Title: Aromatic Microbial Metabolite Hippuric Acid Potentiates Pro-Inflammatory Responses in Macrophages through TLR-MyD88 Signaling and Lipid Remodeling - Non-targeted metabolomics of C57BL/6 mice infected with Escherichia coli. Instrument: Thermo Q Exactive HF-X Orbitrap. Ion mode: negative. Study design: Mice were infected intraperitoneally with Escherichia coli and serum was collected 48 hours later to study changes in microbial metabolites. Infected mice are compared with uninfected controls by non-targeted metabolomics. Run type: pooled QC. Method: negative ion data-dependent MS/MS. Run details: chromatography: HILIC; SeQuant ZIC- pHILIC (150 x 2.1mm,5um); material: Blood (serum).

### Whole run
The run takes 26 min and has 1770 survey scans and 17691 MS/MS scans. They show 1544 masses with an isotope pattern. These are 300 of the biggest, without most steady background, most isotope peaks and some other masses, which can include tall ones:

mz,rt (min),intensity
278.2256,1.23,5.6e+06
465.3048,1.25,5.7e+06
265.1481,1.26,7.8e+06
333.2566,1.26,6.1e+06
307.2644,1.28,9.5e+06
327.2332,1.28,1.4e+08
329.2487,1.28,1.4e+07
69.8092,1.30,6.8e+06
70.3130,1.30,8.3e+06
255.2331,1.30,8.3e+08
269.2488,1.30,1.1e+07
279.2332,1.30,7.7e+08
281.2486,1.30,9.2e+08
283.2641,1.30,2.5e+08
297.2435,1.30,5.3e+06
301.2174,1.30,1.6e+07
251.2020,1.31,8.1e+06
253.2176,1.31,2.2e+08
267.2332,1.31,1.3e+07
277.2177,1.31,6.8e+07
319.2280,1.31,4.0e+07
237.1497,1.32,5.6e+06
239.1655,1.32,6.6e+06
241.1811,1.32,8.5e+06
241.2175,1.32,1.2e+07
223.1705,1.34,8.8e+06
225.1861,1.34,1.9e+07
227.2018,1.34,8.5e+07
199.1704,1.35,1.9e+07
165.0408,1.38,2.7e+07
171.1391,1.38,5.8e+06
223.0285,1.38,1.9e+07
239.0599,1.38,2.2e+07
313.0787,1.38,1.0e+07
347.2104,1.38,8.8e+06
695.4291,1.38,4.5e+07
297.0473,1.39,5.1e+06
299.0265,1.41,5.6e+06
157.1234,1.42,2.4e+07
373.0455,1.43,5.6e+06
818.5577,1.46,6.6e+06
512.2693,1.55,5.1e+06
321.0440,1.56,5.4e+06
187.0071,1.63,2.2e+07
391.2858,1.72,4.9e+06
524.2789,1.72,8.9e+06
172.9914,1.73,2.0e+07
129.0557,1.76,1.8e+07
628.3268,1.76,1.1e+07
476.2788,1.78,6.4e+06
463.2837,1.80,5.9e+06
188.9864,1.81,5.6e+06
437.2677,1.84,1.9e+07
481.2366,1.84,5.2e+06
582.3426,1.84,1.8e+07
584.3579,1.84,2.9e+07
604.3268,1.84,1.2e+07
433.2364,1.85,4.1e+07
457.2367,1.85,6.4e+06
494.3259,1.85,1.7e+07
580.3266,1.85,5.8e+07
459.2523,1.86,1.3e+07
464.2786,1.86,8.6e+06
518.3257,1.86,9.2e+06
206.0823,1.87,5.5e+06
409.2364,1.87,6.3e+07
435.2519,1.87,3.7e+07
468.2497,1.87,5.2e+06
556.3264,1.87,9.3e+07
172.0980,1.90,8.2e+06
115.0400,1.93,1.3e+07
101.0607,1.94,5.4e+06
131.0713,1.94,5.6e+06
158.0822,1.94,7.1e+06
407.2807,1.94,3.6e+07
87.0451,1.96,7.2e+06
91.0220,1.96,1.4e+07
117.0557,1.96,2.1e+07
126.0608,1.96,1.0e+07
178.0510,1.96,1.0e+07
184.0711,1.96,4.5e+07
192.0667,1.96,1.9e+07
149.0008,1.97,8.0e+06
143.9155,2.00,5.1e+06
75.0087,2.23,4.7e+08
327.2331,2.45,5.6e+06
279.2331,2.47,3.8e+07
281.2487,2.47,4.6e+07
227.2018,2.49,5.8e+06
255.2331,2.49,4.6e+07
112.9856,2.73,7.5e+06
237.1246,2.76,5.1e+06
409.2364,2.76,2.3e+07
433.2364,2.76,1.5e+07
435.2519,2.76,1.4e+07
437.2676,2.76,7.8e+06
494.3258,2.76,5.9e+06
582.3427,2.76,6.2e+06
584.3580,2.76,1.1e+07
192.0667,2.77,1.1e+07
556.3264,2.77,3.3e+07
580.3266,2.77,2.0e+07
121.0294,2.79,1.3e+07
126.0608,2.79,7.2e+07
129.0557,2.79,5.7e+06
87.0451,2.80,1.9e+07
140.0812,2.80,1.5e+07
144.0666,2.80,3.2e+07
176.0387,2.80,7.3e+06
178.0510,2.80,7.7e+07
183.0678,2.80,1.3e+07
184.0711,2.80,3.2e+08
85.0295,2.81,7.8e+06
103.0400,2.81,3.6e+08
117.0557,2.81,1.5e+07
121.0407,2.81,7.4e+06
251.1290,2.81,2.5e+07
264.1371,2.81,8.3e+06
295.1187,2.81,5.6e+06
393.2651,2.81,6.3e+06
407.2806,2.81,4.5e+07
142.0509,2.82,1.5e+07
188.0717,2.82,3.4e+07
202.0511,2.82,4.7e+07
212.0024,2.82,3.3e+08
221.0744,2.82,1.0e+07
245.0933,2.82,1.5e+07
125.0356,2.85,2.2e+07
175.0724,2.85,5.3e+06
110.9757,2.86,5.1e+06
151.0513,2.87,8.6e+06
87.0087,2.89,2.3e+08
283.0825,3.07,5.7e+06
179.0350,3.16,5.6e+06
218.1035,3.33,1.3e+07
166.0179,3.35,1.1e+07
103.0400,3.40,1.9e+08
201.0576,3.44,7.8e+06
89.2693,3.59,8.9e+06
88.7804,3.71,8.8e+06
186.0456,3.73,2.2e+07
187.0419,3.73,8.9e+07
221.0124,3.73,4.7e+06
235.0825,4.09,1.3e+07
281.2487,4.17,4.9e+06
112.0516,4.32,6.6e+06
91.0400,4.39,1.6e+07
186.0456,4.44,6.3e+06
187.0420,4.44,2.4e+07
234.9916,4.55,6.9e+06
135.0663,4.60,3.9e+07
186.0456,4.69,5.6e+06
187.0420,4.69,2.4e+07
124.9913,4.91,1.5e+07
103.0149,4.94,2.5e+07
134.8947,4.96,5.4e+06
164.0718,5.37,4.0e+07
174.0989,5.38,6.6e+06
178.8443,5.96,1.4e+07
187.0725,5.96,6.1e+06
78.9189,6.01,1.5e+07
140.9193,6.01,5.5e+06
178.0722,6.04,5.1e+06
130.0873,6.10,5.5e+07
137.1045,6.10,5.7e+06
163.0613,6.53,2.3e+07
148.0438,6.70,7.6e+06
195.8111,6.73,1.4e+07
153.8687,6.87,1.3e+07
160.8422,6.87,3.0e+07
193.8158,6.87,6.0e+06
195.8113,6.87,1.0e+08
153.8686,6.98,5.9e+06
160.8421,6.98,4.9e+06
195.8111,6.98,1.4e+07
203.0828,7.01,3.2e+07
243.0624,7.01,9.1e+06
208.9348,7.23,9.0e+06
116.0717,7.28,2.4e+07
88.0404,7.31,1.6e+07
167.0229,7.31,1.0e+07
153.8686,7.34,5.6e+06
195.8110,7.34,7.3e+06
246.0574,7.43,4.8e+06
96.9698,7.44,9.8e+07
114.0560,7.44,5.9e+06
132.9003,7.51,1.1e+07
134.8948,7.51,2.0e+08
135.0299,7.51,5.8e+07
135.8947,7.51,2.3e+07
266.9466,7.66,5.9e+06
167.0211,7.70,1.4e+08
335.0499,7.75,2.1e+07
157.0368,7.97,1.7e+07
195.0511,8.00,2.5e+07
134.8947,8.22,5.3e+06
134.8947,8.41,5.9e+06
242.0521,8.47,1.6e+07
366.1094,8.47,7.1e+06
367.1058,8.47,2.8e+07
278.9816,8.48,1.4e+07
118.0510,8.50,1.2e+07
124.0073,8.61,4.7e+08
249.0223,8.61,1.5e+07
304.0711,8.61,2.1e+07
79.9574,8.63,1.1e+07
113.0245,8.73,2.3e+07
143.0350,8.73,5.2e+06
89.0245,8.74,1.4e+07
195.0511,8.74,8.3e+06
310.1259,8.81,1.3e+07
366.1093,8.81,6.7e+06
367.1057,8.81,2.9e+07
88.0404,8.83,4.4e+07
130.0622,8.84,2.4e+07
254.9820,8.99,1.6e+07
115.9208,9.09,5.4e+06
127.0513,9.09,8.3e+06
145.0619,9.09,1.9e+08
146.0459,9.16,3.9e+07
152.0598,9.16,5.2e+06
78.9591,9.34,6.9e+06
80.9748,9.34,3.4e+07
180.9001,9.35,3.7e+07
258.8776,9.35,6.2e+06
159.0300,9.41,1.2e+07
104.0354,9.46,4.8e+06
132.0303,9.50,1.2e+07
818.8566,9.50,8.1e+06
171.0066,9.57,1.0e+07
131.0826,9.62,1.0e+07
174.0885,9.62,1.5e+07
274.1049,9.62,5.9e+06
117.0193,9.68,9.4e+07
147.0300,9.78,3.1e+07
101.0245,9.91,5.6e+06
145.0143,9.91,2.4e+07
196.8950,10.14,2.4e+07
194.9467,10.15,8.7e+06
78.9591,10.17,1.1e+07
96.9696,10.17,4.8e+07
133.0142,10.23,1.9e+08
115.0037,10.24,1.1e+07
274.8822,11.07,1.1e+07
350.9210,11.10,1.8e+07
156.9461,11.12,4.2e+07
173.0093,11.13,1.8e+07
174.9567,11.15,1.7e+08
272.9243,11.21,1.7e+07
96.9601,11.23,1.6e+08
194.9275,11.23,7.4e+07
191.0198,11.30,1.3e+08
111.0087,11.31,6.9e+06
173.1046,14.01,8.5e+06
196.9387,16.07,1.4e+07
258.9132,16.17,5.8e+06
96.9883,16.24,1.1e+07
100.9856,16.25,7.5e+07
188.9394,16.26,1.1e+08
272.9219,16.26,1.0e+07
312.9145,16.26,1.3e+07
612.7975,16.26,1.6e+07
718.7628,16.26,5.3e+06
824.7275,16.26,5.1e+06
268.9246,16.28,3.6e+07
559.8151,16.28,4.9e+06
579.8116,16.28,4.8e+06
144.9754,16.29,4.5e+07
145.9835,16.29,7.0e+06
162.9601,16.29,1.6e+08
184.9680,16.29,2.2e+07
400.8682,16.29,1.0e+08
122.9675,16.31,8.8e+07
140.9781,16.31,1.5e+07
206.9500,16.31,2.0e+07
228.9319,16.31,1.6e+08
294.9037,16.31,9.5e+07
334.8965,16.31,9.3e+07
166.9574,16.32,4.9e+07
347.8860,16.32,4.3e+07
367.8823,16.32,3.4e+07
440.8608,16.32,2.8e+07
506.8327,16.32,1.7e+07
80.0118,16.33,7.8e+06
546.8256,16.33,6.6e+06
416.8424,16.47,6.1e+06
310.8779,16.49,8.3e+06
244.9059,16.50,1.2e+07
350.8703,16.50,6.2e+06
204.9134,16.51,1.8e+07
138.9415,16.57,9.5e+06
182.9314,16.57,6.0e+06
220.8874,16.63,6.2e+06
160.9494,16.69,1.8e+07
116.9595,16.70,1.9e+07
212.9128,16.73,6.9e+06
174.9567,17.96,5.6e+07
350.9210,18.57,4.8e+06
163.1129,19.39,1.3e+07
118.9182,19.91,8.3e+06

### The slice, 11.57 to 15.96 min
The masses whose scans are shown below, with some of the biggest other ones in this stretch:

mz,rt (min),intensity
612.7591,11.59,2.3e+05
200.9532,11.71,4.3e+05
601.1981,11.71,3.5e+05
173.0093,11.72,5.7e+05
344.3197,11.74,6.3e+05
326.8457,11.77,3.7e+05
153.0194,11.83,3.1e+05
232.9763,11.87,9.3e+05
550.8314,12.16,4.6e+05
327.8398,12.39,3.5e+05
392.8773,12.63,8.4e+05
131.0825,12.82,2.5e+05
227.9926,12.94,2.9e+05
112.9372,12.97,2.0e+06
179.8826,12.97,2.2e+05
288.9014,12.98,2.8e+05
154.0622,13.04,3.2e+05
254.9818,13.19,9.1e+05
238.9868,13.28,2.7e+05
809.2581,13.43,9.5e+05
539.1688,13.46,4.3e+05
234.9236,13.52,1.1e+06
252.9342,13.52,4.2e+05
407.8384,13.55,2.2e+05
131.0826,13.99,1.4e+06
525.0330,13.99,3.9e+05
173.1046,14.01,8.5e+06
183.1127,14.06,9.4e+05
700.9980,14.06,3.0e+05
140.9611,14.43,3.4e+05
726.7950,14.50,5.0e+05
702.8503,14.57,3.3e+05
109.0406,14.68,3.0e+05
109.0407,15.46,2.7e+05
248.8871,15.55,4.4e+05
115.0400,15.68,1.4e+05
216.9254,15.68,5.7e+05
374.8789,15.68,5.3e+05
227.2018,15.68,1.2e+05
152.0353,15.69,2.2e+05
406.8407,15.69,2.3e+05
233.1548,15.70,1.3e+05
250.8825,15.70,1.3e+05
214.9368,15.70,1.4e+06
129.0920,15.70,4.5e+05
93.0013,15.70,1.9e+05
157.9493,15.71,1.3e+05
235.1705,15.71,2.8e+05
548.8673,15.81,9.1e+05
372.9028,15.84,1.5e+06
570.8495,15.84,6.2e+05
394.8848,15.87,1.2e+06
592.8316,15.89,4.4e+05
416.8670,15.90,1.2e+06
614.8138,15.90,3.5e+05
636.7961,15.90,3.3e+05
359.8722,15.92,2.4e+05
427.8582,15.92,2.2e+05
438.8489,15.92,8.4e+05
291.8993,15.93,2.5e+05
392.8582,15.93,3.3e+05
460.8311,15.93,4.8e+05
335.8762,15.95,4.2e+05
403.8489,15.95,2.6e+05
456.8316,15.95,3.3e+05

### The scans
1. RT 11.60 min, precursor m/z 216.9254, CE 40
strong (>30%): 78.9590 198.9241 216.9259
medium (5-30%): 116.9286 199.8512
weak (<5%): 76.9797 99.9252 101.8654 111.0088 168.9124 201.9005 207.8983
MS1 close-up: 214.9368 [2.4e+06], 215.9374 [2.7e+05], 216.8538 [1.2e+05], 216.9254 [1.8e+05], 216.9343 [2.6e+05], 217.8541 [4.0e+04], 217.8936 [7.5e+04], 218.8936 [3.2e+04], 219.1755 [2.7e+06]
Reads as inorganic or metal-containing ion. Estimated probability 0.80. The spectrum may be mixed.

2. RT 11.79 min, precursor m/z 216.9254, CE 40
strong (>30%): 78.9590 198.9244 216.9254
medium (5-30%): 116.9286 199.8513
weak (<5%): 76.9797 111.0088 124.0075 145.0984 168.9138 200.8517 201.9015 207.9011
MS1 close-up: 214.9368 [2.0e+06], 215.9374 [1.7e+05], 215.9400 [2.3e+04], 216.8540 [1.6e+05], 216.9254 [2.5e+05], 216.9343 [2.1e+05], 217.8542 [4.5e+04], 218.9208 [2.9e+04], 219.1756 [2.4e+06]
Reads as inorganic or metal-containing ion. Estimated probability 0.80. The spectrum may be mixed.

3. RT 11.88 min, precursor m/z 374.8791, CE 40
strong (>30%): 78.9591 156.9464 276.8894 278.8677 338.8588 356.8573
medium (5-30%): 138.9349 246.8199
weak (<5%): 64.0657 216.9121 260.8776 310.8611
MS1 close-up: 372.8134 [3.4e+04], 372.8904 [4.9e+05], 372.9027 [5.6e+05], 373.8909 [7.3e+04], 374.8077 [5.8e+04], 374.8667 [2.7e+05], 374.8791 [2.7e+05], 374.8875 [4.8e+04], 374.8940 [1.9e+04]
Reads as inorganic or metal-containing ion. Estimated probability 0.80. The spectrum may be mixed.

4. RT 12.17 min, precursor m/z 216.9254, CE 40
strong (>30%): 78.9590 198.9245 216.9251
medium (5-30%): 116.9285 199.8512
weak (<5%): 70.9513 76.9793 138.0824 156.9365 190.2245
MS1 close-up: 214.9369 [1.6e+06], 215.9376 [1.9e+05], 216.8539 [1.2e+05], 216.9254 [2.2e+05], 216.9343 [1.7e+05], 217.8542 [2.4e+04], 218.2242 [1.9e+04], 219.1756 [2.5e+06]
Reads as inorganic or metal-containing ion. Estimated probability 0.80. The spectrum may be mixed.

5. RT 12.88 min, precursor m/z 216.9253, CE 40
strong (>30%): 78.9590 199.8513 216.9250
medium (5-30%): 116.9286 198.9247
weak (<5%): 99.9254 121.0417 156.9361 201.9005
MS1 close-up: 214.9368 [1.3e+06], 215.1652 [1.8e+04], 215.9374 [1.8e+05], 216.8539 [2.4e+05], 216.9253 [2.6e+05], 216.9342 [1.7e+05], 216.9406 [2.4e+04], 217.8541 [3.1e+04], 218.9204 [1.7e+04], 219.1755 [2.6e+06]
Reads as inorganic or metal-containing ion. Estimated probability 0.80. The spectrum may be mixed.

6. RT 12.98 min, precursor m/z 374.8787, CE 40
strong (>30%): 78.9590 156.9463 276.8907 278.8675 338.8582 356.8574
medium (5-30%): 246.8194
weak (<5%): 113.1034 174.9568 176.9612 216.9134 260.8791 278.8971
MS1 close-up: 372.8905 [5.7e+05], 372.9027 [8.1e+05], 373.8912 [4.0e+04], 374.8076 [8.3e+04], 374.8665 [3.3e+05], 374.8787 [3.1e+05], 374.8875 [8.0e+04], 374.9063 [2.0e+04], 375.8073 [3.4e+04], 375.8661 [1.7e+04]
Reads as inorganic or metal-containing ion. Estimated probability 0.80. The spectrum may be mixed.

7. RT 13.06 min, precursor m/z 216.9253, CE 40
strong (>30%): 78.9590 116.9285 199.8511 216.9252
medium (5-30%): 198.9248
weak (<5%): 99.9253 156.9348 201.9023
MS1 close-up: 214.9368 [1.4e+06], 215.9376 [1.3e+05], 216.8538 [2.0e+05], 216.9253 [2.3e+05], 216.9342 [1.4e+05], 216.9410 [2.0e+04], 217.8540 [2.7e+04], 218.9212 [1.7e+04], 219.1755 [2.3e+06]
Reads as inorganic or metal-containing ion. Estimated probability 0.80. The spectrum may be mixed.

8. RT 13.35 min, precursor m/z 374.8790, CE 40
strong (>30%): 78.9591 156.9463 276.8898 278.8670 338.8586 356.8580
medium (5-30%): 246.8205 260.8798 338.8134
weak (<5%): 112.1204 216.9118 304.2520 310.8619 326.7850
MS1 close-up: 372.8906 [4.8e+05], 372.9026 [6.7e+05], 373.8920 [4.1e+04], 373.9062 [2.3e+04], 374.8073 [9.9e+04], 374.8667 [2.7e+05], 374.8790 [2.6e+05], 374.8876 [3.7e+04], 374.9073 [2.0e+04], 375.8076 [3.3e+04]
Reads as inorganic or metal-containing ion. Estimated probability 0.80. The spectrum may be mixed.

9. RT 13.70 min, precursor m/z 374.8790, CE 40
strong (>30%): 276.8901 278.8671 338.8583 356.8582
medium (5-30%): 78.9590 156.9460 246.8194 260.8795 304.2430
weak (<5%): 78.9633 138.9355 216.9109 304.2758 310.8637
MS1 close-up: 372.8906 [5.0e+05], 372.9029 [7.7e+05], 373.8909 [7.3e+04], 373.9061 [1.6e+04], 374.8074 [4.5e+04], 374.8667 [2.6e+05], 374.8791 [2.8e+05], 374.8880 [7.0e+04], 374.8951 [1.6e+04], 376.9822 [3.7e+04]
Reads as inorganic or metal-containing ion. Estimated probability 0.80. The spectrum may be mixed.

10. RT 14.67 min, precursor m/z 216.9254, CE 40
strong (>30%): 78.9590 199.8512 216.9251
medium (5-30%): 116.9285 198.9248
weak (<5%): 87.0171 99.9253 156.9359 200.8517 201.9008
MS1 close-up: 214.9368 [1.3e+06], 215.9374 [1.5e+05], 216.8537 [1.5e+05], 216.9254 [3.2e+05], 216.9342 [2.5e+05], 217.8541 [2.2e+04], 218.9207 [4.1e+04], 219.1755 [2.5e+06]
Reads as inorganic or metal-containing ion. Estimated probability 0.80. The spectrum may be mixed.

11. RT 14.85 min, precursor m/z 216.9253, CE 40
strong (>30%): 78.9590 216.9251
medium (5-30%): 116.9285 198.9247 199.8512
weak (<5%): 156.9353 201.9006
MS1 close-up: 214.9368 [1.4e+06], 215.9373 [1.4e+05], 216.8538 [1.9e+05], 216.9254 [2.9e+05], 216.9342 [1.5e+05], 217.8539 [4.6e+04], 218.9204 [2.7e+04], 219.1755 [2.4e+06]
Reads as inorganic or metal-containing ion. Estimated probability 0.80. The spectrum may be mixed.

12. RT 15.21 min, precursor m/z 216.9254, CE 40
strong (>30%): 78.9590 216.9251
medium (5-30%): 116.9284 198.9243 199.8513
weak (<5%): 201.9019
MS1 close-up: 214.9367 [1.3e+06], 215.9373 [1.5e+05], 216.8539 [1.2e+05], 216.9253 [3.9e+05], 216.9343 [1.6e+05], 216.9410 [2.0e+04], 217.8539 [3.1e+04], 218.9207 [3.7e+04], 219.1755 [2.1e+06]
Reads as inorganic or metal-containing ion. Estimated probability 0.80.

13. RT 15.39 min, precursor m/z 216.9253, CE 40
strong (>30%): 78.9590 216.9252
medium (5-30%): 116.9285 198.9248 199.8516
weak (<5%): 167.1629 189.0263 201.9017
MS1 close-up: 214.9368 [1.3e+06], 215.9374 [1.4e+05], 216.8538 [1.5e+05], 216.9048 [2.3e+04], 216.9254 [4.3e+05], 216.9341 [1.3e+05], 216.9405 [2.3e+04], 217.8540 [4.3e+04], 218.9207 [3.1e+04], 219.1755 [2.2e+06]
Reads as inorganic or metal-containing ion. Estimated probability 0.80.

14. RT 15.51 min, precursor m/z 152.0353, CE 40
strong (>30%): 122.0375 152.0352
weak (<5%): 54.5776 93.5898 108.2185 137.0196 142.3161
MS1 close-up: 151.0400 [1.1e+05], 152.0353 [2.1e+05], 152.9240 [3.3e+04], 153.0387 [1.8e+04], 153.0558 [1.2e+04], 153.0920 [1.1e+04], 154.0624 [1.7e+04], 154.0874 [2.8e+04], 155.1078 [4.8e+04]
Likely formula C7H7NO3 ([M-H]-, ion C7H6NO3-).

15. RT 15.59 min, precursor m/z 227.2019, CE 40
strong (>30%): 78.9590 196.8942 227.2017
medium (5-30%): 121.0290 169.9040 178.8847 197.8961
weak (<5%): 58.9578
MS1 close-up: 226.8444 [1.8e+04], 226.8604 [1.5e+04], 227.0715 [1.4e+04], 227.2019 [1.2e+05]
Ion formula probably C14H27O2-. Much of the strong signal is not assigned to this ion.

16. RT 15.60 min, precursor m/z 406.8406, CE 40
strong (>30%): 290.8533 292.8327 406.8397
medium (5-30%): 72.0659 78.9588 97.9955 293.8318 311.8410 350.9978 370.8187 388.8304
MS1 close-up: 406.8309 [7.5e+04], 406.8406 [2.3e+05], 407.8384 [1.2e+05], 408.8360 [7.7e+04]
Reads as inorganic or metal-containing ion. Estimated probability 0.80.

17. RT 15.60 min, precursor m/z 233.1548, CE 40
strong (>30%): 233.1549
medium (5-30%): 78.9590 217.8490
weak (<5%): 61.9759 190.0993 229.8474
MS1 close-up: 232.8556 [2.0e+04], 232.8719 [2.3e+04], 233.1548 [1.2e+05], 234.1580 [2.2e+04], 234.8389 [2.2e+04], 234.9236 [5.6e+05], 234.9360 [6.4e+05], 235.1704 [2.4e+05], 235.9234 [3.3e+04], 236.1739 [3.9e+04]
Ion formula probably C15H21O2-.

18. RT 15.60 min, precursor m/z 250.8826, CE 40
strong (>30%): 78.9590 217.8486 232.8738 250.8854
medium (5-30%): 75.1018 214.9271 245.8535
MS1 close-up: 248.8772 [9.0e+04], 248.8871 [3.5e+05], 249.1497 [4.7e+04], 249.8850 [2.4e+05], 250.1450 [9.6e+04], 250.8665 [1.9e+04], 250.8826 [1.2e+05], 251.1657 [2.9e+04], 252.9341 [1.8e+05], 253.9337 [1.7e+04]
Reads as inorganic or metal-containing ion. Estimated probability 0.80.

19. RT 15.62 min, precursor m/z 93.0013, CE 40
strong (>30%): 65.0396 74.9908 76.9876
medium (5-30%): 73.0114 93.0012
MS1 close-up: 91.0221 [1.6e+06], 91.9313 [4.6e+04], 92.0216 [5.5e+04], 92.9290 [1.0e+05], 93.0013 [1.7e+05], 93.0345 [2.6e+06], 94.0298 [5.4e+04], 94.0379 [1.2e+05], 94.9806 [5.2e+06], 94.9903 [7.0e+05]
Ion formula probably C2H5O2S-. Another ion of the same compound would help confirm this. The spectrum may be mixed.

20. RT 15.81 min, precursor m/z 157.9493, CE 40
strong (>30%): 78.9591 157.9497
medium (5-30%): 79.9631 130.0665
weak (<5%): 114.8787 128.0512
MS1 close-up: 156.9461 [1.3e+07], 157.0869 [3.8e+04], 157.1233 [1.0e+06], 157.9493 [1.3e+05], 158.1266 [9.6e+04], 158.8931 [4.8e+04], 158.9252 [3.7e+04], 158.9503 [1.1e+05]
Reads as inorganic or metal-containing ion. Estimated probability 0.80. The spectrum may be mixed.

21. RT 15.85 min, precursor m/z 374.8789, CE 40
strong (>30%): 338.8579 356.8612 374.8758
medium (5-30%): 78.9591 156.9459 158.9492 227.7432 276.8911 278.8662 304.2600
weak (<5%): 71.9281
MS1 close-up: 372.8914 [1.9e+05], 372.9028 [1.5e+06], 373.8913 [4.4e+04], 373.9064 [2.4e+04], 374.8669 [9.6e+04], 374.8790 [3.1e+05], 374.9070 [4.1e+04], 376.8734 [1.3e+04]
Reads as inorganic or metal-containing ion. Estimated probability 0.80.

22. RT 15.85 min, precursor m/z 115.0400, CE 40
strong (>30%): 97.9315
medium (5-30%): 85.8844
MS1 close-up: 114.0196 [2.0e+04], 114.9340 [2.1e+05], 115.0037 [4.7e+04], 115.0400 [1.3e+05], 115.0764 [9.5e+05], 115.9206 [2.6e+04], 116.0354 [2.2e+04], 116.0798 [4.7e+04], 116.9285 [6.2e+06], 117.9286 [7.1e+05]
The ion is C5H7O3-. This scan alone may not settle the call. The spectrum may be mixed.

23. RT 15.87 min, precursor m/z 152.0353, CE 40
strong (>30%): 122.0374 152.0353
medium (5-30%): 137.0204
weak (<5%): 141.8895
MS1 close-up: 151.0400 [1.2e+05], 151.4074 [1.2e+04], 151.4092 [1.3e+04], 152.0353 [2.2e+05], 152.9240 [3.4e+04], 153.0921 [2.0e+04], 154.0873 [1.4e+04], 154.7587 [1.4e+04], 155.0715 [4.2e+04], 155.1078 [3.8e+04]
Likely formula C7H7NO3 ([M-H]-, ion C7H6NO3-).

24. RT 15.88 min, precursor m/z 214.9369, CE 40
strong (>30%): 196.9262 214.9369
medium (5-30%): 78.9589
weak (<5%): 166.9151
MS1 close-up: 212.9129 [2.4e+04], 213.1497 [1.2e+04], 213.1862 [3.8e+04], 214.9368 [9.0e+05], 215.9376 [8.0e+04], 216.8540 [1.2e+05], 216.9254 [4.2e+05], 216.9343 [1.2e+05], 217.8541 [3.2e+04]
Reads as inorganic or metal-containing ion. Estimated probability 0.80.

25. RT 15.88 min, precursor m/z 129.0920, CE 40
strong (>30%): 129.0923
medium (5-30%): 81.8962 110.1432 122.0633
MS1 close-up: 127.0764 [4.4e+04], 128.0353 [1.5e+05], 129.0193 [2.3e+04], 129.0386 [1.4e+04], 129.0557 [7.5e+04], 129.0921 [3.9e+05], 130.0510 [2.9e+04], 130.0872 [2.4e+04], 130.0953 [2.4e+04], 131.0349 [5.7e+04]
Ion formula probably C7H13O2-.

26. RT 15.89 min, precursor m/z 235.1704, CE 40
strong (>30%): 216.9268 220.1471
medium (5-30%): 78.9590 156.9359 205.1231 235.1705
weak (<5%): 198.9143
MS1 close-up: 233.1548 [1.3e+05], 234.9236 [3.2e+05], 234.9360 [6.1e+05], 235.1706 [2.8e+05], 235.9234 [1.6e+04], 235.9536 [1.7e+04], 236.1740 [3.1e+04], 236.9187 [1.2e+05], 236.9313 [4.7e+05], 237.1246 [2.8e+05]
The ion is C15H23O2-. The spectrum may be mixed.

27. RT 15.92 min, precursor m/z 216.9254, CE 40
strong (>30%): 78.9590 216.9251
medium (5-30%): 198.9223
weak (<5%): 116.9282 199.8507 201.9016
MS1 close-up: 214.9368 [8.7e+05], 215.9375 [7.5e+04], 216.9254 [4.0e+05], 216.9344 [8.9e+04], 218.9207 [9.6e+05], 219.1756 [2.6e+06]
Reads as inorganic or metal-containing ion. Estimated probability 0.80.

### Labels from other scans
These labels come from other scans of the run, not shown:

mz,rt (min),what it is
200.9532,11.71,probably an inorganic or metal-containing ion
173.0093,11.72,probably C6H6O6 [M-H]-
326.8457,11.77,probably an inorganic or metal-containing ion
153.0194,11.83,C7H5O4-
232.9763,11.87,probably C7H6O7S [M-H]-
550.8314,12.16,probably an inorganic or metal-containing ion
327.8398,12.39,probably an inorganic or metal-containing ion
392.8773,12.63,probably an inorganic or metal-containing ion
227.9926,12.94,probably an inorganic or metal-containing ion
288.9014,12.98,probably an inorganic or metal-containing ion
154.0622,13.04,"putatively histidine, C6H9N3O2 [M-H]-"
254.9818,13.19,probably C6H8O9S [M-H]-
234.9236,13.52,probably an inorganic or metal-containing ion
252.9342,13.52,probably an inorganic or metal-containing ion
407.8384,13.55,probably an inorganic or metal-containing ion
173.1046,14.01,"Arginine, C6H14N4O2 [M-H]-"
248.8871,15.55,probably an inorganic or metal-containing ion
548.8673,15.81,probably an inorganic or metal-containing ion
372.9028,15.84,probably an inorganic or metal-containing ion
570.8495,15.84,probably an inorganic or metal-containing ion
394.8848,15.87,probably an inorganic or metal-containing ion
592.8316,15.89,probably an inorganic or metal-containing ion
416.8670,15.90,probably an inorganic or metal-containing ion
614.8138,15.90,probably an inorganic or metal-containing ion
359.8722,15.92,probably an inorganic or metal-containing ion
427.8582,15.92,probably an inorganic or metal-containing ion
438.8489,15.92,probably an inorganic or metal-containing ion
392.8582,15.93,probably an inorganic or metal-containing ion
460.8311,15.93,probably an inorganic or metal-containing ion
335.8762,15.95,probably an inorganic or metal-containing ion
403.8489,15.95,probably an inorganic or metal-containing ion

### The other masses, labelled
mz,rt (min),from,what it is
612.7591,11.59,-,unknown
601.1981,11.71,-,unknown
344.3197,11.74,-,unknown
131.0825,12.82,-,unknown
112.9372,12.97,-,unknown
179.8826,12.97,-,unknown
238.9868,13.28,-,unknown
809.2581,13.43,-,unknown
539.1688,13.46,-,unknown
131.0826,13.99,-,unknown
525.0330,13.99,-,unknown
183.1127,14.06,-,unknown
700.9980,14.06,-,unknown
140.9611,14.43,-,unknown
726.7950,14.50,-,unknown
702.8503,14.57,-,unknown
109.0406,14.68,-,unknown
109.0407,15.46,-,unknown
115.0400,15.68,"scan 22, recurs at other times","probably C5H7O3- (the spectrum may be mixed) (perhaps background, or a peak's tail)"
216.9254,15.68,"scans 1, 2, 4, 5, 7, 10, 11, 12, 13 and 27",probably an inorganic or metal-containing ion
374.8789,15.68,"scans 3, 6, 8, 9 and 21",probably an inorganic or metal-containing ion
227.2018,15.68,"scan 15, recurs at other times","tentatively C14H27O2- (the spectrum may be mixed) (perhaps background, or a peak's tail)"
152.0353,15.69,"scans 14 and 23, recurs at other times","probably C7H7NO3 [M-H]- (perhaps background, or a peak's tail)"
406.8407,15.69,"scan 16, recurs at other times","probably an inorganic or metal-containing ion (perhaps background, or a peak's tail)"
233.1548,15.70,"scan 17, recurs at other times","tentatively C15H21O2- (perhaps background, or a peak's tail)"
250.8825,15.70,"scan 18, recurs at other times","probably an inorganic or metal-containing ion (perhaps background, or a peak's tail)"
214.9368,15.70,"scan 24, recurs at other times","probably an inorganic or metal-containing ion (perhaps background, or a peak's tail)"
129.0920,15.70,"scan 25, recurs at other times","tentatively C7H13O2- (perhaps background, or a peak's tail)"
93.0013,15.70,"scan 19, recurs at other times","tentatively C2H5O2S- (the spectrum may be mixed) (perhaps background, or a peak's tail)"
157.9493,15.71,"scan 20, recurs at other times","probably an inorganic or metal-containing ion (perhaps background, or a peak's tail)"
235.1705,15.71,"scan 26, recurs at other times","probably C15H23O2- (the spectrum may be mixed) (perhaps background, or a peak's tail)"
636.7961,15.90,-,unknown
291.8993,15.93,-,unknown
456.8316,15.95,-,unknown